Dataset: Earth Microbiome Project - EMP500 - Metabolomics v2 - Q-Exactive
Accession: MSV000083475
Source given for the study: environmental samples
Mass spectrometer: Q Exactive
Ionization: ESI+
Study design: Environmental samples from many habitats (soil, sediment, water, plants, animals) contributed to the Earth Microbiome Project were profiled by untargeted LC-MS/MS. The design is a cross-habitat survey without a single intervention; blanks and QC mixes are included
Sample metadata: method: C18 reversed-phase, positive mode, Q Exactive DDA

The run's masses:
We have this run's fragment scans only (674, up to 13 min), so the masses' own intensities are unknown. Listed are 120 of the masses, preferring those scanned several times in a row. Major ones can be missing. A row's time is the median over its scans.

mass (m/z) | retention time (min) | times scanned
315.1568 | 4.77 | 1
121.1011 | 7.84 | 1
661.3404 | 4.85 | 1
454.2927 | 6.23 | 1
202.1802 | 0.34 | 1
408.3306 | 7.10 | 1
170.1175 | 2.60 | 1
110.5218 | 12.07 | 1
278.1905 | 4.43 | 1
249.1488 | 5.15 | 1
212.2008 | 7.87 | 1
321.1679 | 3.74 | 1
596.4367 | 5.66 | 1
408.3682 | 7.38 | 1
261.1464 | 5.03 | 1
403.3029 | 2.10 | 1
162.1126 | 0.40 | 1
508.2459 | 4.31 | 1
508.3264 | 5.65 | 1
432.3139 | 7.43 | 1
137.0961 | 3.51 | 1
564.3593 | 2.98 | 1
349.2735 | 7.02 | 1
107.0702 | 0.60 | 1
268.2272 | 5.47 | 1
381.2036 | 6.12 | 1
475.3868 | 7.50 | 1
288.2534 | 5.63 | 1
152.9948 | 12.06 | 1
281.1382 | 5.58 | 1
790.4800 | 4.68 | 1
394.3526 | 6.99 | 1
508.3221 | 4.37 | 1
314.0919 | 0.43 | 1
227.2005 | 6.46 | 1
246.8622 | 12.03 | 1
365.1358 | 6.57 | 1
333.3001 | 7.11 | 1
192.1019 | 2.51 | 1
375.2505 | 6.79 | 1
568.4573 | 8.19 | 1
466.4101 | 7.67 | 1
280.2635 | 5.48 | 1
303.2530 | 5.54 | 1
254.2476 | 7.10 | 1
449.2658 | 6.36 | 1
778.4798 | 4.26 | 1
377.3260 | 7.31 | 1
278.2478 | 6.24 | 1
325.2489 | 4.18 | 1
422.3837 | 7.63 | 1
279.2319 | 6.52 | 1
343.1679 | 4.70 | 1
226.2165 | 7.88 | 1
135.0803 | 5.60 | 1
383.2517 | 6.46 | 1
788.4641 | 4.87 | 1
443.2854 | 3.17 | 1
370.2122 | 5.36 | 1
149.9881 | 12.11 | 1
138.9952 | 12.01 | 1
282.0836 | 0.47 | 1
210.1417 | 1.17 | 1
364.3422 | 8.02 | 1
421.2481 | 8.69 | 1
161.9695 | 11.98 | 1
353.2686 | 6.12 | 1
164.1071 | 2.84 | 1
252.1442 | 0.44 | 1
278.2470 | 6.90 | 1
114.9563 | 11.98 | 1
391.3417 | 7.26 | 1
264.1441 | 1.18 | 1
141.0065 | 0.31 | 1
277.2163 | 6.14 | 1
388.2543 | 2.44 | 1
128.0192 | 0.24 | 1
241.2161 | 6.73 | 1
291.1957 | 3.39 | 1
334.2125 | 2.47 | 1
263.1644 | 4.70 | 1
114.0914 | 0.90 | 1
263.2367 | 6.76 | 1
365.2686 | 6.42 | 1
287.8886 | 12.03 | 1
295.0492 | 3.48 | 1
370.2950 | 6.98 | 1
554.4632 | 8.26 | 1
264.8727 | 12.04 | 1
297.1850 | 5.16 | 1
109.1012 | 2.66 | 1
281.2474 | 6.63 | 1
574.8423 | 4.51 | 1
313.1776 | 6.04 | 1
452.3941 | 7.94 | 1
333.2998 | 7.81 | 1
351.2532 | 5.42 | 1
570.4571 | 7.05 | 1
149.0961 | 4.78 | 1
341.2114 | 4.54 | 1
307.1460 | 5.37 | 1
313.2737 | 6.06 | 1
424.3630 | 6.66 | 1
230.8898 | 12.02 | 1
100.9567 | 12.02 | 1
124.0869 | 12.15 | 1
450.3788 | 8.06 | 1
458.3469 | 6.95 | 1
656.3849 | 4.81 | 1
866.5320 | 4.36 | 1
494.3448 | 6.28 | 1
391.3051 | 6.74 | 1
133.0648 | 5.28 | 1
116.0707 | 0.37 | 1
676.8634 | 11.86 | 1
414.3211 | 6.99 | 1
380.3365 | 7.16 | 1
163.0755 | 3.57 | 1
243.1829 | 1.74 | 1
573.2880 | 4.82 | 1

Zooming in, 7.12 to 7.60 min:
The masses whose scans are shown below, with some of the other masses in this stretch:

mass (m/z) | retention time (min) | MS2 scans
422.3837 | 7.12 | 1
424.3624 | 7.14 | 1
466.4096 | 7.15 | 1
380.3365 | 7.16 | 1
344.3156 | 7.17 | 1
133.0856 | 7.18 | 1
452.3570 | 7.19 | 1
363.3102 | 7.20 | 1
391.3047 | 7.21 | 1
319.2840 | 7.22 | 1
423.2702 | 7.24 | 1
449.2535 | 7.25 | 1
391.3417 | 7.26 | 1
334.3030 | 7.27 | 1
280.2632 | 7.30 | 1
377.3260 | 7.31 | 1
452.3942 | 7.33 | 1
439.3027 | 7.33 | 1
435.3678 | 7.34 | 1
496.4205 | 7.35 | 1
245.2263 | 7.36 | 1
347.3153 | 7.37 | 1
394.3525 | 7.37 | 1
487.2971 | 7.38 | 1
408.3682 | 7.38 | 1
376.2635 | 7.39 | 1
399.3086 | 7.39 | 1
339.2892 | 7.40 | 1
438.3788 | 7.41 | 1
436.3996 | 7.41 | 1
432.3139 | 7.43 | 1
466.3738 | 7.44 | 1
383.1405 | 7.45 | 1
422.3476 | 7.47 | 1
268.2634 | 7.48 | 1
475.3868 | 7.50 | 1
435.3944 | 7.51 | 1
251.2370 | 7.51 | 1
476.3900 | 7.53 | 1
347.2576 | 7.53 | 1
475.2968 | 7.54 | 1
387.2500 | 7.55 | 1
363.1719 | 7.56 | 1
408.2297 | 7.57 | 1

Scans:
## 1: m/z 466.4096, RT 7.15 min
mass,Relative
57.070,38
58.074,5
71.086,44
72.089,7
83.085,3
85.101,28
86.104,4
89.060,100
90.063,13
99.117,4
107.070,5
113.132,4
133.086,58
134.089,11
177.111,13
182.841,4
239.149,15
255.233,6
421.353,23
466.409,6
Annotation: Tentatively CCCCCCCCCCCCCCCOCCOCCOCCOCCOCCO or a related isomer (C25H52O6, [M+NH4]+). Confidence 0.55. Class: Organooxygen compounds.
Fragment ions: 466.409 C25H56NO6+ (precursor); 421.353 C23H49O6+ (loss of C2H7N); 239.149 C10H23O6+; 107.070 C4H11O3+; 99.117 C7H15+; 85.101 C6H13+; 71.086 C5H11+; 57.070 C4H9+

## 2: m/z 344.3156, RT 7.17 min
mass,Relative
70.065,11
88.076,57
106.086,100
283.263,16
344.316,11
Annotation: [M+H]+ of C20H41NO3; probably N,N-bis(2-hydroxyethyl)hexadecanamide, CCCCCCCCCCCCCCCC(=O)N(CCO)CCO or a near isomer. Confidence 0.78.
Fragment ions: 344.316 C20H42NO3+ (precursor); 283.263 C18H35O2+ (loss of C2H7NO); 106.086 C4H12NO2+; 88.076 C4H10NO+; 70.065 C4H8N+

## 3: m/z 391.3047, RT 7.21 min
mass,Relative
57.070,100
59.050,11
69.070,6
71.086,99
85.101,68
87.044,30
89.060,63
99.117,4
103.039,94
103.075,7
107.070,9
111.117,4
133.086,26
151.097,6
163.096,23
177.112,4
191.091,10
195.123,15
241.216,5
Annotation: Likely formula C21H42O6 ([M+H]+, ion C21H43O6+). Confidence 0.89.
Possible structures for C21H42O6 [M+H]+ (probability): 2-[2-[2-(2-tridecoxyethoxy)ethoxy]ethoxy]acetic acid, CCCCCCCCCCCCCOCCOCCOCCOCC(=O)O 18%; tridecyl 2-[2-[2-(2-hydroxyethoxy)ethoxy]ethoxy]acetate, CCCCCCCCCCCCCOC(=O)COCCOCCOCCO 9%; other 73%
Fragment ions: 241.216 C15H29O2+; 195.123 C8H19O5+; 191.091 C8H15O5+; 163.096 C7H15O4+; 151.097 C6H15O4+; 111.117 C8H15+; 107.070 C4H11O3+; 103.075 C5H11O2+; 103.039 C4H7O3+; 87.044 C4H7O2+; 85.101 C6H13+; 71.086 C5H11+; 69.070 C5H9+; 59.050 C3H7O+; 57.070 C4H9+

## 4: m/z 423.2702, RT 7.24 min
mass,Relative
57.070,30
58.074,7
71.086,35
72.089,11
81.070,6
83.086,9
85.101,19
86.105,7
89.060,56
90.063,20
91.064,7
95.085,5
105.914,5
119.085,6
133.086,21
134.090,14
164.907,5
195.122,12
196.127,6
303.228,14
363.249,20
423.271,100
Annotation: Losses from the precursor: C2H4O2 to 363.249. By mass alone: 133.086 C6H13O3+, 119.085 C9H11+, 95.085 C7H11+, 89.060 C4H9O2+, 85.101 C6H13+, 83.086 C6H11+, 81.070 C6H9+, 71.086 C5H11+, 57.070 C4H9+. Commonly read as 133.086 (polyethylene glycol unit), 89.060 (polyethylene glycol unit), though other structures fit. Candidate ion formulas, none certain: C19H39N2O8+, score 0.27. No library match.

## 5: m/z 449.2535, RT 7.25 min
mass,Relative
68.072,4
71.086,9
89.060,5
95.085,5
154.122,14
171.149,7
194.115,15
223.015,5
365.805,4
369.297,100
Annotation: Best ion formula, uncertain: C25H37O7+. This ion alone may not settle the call. Much of the strong signal is not assigned to this ion.

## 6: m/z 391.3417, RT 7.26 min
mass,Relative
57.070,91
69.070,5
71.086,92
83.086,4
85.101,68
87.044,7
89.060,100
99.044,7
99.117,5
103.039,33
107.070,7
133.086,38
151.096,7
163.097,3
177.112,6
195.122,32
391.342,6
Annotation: Tentatively 2-[2-[2-(2-tetradecoxyethoxy)ethoxy]ethoxy]ethanol, CCCCCCCCCCCCCCOCCOCCOCCOCCO or a related isomer (C22H46O5, [M+H]+). Confidence 0.64. Class: Organooxygen compounds.
Fragment ions: 391.342 C22H47O5+ (precursor); 195.122 C8H19O5+; 151.096 C6H15O4+; 107.070 C4H11O3+; 103.039 C4H7O3+; 99.117 C7H15+; 99.044 C5H7O2+; 87.044 C4H7O2+; 85.101 C6H13+; 83.086 C6H11+; 71.086 C5H11+; 69.070 C5H9+; 57.070 C4H9+

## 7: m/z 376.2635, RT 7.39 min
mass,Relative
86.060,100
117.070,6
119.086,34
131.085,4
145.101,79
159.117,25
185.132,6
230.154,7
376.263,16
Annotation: Best ion formula, uncertain: C26H34NO+. Confidence 0.58.
Fragment ions: 376.263 C26H34NO+ (precursor); 230.154 C15H20NO+; 185.132 C14H17+; 159.117 C12H15+; 145.101 C11H13+; 131.085 C10H11+; 119.086 C9H11+; 117.070 C9H9+; 86.060 C4H8NO+

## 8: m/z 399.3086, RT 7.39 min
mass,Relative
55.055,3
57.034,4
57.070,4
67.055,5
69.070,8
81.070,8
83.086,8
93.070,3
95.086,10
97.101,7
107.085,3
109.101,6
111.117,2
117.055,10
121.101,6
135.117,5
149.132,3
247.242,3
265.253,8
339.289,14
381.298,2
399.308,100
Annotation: Losses from the precursor: H2O to 381.298. By mass alone: 149.132 C11H17+, 135.117 C10H15+, 121.101 C9H13+, 117.055 C5H9O3+, 111.117 C8H15+, 109.101 C8H13+, 107.085 C8H11+, 97.101 C7H13+, 95.086 C7H11+, 93.070 C7H9+, 83.086 C6H11+, 81.070 C6H9+, 69.070 C5H9+, 67.055 C5H7+, 57.070 C4H9+, 57.034 C3H5O+, 55.055 C4H7+. Candidate ion formulas, none certain: C21H44NaO5+, score 0.14. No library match.

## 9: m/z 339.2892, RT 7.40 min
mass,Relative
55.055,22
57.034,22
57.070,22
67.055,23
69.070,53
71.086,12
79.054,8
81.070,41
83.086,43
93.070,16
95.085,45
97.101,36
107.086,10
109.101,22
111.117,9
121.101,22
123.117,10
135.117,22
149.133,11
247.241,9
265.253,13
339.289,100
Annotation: The ion is C21H39O3+. Confidence 1.00. Class: Glycerolipids.
Fragment ions: 339.289 C21H39O3+ (precursor); 265.253 C18H33O+ (loss of C3H6O2); 247.241 C18H31+ (loss of C3H8O3); 149.133 C11H17+; 135.117 C10H15+; 123.117 C9H15+; 121.101 C9H13+; 111.117 C8H15+; 109.101 C8H13+; 107.086 C8H11+; 97.101 C7H13+; 95.085 C7H11+; 93.070 C7H9+; 83.086 C6H11+; 81.070 C6H9+; 79.054 C6H7+; 71.086 C5H11+; 69.070 C5H9+; 67.055 C5H7+; 57.070 C4H9+; 57.034 C3H5O+; 55.055 C4H7+

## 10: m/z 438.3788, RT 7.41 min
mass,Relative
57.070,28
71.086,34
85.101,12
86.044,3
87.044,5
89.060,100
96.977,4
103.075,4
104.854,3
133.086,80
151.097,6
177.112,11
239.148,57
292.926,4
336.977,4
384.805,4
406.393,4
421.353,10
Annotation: Likely formula C23H48O6 ([M+NH4]+, ion C23H52NO6+). Confidence 0.98. Class: Organooxygen compounds.
Fragment ions: 421.353 C23H49O6+ (loss of NH3); 239.148 C10H23O6+; 151.097 C6H15O4+; 103.075 C5H11O2+; 87.044 C4H7O2+; 85.101 C6H13+; 71.086 C5H11+; 57.070 C4H9+

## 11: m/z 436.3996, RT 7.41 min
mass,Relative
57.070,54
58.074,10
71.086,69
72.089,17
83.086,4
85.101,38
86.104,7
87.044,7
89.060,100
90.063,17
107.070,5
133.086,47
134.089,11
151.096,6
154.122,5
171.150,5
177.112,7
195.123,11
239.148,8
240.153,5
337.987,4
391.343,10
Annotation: Best ion formula, uncertain: C24H54NO5+. The call may need more than this one scan. Confidence 0.67.
Possible structures for C24H50O5 [M+NH4]+ (probability): 2-[2-[2-(2-hexadecoxyethoxy)ethoxy]ethoxy]ethanol, CCCCCCCCCCCCCCCCOCCOCCOCCOCCO 44%; other 56%
Fragment ions: 391.343 C22H47O5+ (loss of C2H7N); 195.123 C8H19O5+; 154.122 C9H16NO+; 151.096 C6H15O4+; 107.070 C4H11O3+; 87.044 C4H7O2+; 85.101 C6H13+; 83.086 C6H11+; 71.086 C5H11+; 57.070 C4H9+

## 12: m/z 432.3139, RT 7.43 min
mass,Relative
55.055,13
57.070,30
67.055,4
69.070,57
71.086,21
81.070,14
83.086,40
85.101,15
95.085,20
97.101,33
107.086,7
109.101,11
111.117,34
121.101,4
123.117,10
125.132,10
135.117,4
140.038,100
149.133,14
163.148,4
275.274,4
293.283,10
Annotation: Candidate ion formulas, none certain: C23H46NO4S+, score 0.89. The first would be C23H45NO4S as [M+H]+. Under C23H46NO4S+: assigned product ions: 293.283 C20H37O+, 163.148 C12H19+, 149.133 C11H17+, 140.038 C3H10NO3S+, 125.132 C9H17+, 123.117 C9H15+, 111.117 C8H15+, 109.101 C8H13+, 107.086 C8H11+, 97.101 C7H13+, 95.085 C7H11+, 85.101 C6H13+, 83.086 C6H11+, 81.070 C6H9+, 71.086 C5H11+, 69.070 C5H9+, 57.070 C4H9+, 55.055 C4H7+. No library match.

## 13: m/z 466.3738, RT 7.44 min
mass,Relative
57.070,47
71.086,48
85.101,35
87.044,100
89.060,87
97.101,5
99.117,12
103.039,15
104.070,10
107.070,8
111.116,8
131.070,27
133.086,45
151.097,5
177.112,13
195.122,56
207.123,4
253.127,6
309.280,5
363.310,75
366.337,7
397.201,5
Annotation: Best ion formula, uncertain: C24H52NO7+. Confidence 0.74.
Possible structures for C24H48O7 [M+NH4]+ (probability): CCCCCCCCCCCCOCCOCCOCCOCCOCCOC(C)=O 13%; CCCCCCCCCCCCCCOCCOCCOCCOCCOCC(=O)O 11%; CCCCCCCCCCCCOCCOCCOCCOCCOCCC(=O)OC 5%; other 71%
Fragment ions: 366.337 C23H44NO2+; 363.310 C20H43O5+; 253.127 C10H21O7+; 207.123 C9H19O5+; 195.122 C8H19O5+; 151.097 C6H15O4+; 131.070 C6H11O3+; 111.116 C8H15+; 107.070 C4H11O3+; 104.070 C4H10NO2+; 103.039 C4H7O3+; 99.117 C7H15+; 97.101 C7H13+; 87.044 C4H7O2+; 85.101 C6H13+; 71.086 C5H11+; 57.070 C4H9+

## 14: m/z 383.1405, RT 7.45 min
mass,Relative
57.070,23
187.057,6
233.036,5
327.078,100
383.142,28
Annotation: Tentatively (2-tert-butylphenyl) diphenyl phosphate, CC(C)(C)c1ccccc1OP(=O)(Oc1ccccc1)Oc1ccccc1 or a related isomer (C22H23O4P, [M+H]+). Confidence 0.51.
Possible structures for C22H23O4P [M+H]+ (probability): (2-tert-butylphenyl) diphenyl phosphate, CC(C)(C)c1ccccc1OP(=O)(Oc1ccccc1)Oc1ccccc1 31%; (4-tert-butylphenyl) diphenyl phosphate, CC(C)(C)c1ccc(OP(=O)(Oc2ccccc2)Oc2ccccc2)cc1 22%; other 47%
Fragment ions: 383.142 C22H24O4P+ (precursor); 327.078 C18H16O4P+ (loss of C4H8); 233.036 C12H10O3P+; 57.070 C4H9+

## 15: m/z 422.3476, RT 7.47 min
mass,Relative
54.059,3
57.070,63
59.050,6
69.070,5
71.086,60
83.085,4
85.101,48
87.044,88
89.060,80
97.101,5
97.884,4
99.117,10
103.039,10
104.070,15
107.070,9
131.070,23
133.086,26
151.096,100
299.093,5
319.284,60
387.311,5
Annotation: Best ion formula, uncertain: C22H48NO6+. Confidence 0.65.
Possible structures for C22H44O6 [M+NH4]+ (probability): 4-[2-[2-(2-dodecoxyethoxy)ethoxy]ethoxy]butanoic acid, CCCCCCCCCCCCOCCOCCOCCOCCCC(=O)O 7%; 2-[2-[2-(2-hydroxyethoxy)ethoxy]ethoxy]ethyl tetradecanoate, CCCCCCCCCCCCCC(=O)OCCOCCOCCOCCO 6%; methyl 3-[2-[2-(2-dodecoxyethoxy)ethoxy]ethoxy]propanoate, CCCCCCCCCCCCOCCOCCOCCOCCC(=O)OC 5%; 2-[2-[2-(2-dodecoxyethoxy)ethoxy]ethoxy]ethyl acetate, CCCCCCCCCCCCOCCOCCOCCOCCOC(C)=O 4%; other 78%
Fragment ions: 387.311 C22H43O5+ (loss of H2O + NH3); 319.284 C18H39O4+; 151.096 C6H15O4+; 131.070 C6H11O3+; 107.070 C4H11O3+; 104.070 C4H10NO2+; 103.039 C4H7O3+; 99.117 C7H15+; 97.101 C7H13+; 87.044 C4H7O2+; 85.101 C6H13+; 71.086 C5H11+; 69.070 C5H9+; 59.050 C3H7O+; 57.070 C4H9+

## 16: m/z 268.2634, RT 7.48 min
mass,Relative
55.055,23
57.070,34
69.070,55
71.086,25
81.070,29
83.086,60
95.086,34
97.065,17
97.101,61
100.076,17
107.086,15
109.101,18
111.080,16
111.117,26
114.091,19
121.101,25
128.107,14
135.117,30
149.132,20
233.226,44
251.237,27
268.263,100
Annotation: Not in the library, but it fragments like FA 18:1 amide offset by -14.0157 = -CH2. 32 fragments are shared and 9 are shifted. Formula C17H33NO, [M+H]+. Most simply one CH2 fewer (demethylated form or lower homolog), position undetermined.
Fragment ions: 268.263 C17H34NO+ (precursor); 251.237 C17H31O+ (loss of NH3); 233.226 C17H29+ (loss of H2O + NH3); 135.117 C10H15+; 128.107 C7H14NO+; 121.101 C9H13+; 114.091 C6H12NO+; 111.117 C8H15+; 111.080 C7H11O+; 109.101 C8H13+; 107.086 C8H11+; 100.076 C5H10NO+; 97.101 C7H13+; 97.065 C6H9O+; 95.086 C7H11+; 83.086 C6H11+; 81.070 C6H9+; 71.086 C5H11+; 69.070 C5H9+; 57.070 C4H9+; 55.055 C4H7+

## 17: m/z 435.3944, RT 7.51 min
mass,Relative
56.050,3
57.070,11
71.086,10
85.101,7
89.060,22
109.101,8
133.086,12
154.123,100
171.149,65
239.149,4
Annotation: The ion is C27H51N2O2+. Confidence 1.00.
Fragment ions: 171.149 C9H19N2O+; 154.123 C9H16NO+; 109.101 C8H13+; 85.101 C6H13+; 71.086 C5H11+; 57.070 C4H9+

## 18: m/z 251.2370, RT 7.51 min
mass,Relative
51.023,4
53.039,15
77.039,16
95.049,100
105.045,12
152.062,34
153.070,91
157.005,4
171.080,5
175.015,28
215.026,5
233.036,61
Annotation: Appears at about the same time as scan 16, and together they fit one molecule, C17H33NO, as [M+H]+ there and [M+H-NH3]+ here. That would make the ion C17H31O+.

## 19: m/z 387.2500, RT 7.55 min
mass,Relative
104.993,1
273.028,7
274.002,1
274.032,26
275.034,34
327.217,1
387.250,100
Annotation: The ion is C22H36NaO4+. This ion alone may not settle the call.

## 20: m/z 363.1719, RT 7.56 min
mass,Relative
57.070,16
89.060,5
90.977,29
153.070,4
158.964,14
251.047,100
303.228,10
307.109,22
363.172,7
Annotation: The ion is C20H28O4P+. Confidence 1.00. Class: Organic phosphoric acids and derivatives. May be an in-source fragment.
Fragment ions: 363.172 C20H28O4P+ (precursor); 307.109 C16H20O4P+ (loss of C4H8); 251.047 C12H12O4P+; 57.070 C4H9+

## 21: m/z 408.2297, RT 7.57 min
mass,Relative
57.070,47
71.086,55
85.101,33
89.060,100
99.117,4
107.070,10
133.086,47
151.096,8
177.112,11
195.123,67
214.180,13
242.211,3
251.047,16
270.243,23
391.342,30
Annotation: By mass alone: 151.096 C6H15O4+, 133.086 C6H13O3+, 107.070 C4H11O3+, 89.060 C4H9O2+, 85.101 C6H13+, 71.086 C5H11+, 57.070 C4H9+. Commonly read as 133.086 (polyethylene glycol unit), 89.060 (polyethylene glycol unit), though other structures fit. No confident formula. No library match.

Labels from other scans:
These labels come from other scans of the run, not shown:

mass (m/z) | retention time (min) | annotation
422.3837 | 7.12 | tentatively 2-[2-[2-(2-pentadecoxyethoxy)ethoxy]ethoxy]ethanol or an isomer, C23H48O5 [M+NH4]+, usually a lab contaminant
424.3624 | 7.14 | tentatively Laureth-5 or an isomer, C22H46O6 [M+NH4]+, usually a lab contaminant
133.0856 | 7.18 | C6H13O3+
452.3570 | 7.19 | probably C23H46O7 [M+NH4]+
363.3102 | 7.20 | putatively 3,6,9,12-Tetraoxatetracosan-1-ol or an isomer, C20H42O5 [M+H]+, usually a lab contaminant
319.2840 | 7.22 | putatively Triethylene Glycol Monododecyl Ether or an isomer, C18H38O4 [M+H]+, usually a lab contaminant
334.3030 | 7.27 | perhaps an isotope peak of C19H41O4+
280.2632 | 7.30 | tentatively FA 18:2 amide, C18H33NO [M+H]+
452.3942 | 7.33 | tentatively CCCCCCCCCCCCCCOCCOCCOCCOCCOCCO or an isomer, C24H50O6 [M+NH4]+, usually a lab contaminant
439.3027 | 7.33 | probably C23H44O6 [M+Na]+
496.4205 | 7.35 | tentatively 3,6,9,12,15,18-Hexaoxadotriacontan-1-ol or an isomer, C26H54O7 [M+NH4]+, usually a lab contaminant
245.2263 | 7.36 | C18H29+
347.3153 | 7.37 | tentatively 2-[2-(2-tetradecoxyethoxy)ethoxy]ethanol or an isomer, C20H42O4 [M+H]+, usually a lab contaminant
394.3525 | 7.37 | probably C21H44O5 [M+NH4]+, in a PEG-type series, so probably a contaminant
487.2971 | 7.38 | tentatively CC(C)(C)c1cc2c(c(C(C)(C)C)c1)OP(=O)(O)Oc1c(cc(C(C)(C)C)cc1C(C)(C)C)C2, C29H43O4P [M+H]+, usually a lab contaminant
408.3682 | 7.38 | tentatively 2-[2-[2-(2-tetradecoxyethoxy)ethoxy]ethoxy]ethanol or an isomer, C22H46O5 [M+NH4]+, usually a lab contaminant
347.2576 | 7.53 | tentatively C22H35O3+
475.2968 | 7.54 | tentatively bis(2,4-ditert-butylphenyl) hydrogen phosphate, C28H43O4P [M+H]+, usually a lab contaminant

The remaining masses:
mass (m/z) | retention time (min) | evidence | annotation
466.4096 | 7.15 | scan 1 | tentatively CCCCCCCCCCCCCCCOCCOCCOCCOCCOCCO or an isomer, C25H52O6 [M+NH4]+, usually a lab contaminant
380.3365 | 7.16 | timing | probably [M+NH4]+ of the molecule that gives 363.3102 (putatively 3,6,9,12-Tetraoxatetracosan-1-ol or an isomer), usually a lab contaminant
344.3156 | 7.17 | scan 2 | likely N,N-bis(2-hydroxyethyl)hexadecanamide or an isomer, C20H41NO3 [M+H]+, usually a lab contaminant
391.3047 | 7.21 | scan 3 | probably C21H42O6 [M+H]+
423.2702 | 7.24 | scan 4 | unknown
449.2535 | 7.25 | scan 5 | tentatively C25H37O7+ (the spectrum may be mixed)
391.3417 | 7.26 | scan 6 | tentatively 2-[2-[2-(2-tetradecoxyethoxy)ethoxy]ethoxy]ethanol or an isomer, C22H46O5 [M+H]+, usually a lab contaminant
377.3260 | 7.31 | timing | probably [M+H]+ of the molecule that gives 394.3525 (C21H44O5), in a PEG-type series, so probably a contaminant
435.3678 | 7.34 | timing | probably [M+H]+ of the molecule that gives 452.3942 (tentatively CCCCCCCCCCCCCCOCCOCCOCCOCCOCCO or an isomer), usually a lab contaminant
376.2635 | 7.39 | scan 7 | tentatively C26H34NO+
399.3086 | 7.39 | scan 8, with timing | probably [M+Na]+ of the molecule that gives 394.3525 (C21H44O5), in a PEG-type series, so probably a contaminant
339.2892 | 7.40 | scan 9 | C21H39O3+
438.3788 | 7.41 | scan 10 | probably C23H48O6 [M+NH4]+, in a PEG-type series, so probably a contaminant
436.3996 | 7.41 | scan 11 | tentatively C24H54NO5+
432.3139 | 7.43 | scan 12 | unknown
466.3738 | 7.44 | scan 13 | tentatively C24H52NO7+
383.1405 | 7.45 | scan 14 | tentatively (2-tert-butylphenyl) diphenyl phosphate or an isomer, C22H23O4P [M+H]+, usually a lab contaminant
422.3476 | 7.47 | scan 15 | tentatively C22H48NO6+
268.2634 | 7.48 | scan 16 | probably C17H33NO [M+H]+
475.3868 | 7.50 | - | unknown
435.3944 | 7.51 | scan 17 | C27H51N2O2+
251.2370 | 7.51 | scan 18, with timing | probably [M+H-NH3]+ of the molecule that gives 268.2634 (C17H33NO)
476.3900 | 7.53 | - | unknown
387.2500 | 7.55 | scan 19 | probably C22H36NaO4+
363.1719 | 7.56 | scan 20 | C20H28O4P+
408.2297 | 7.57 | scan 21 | unknown

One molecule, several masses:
- At 7.20 min, 2 masses probably come from one molecule, putatively 3,6,9,12-Tetraoxatetracosan-1-ol or an isomer (C20H42O5), usually a lab contaminant: 363.3102 [M+H]+ and 380.3365 [M+NH4]+.
- At 7.33 min, 2 masses probably come from one molecule, tentatively CCCCCCCCCCCCCCOCCOCCOCCOCCOCCO or an isomer (C24H50O6), usually a lab contaminant: 452.3942 [M+NH4]+ and 435.3678 [M+H]+.
- At 7.37 min, 3 masses probably come from one molecule, C21H44O5, in a PEG-type series, so probably a contaminant: 394.3525 [M+NH4]+, 377.3260 [M+H]+ and 399.3086 [M+Na]+.
- At 7.48 min, 2 masses probably come from one molecule, C17H33NO: 268.2634 [M+H]+ and 251.2370 [M+H-NH3]+.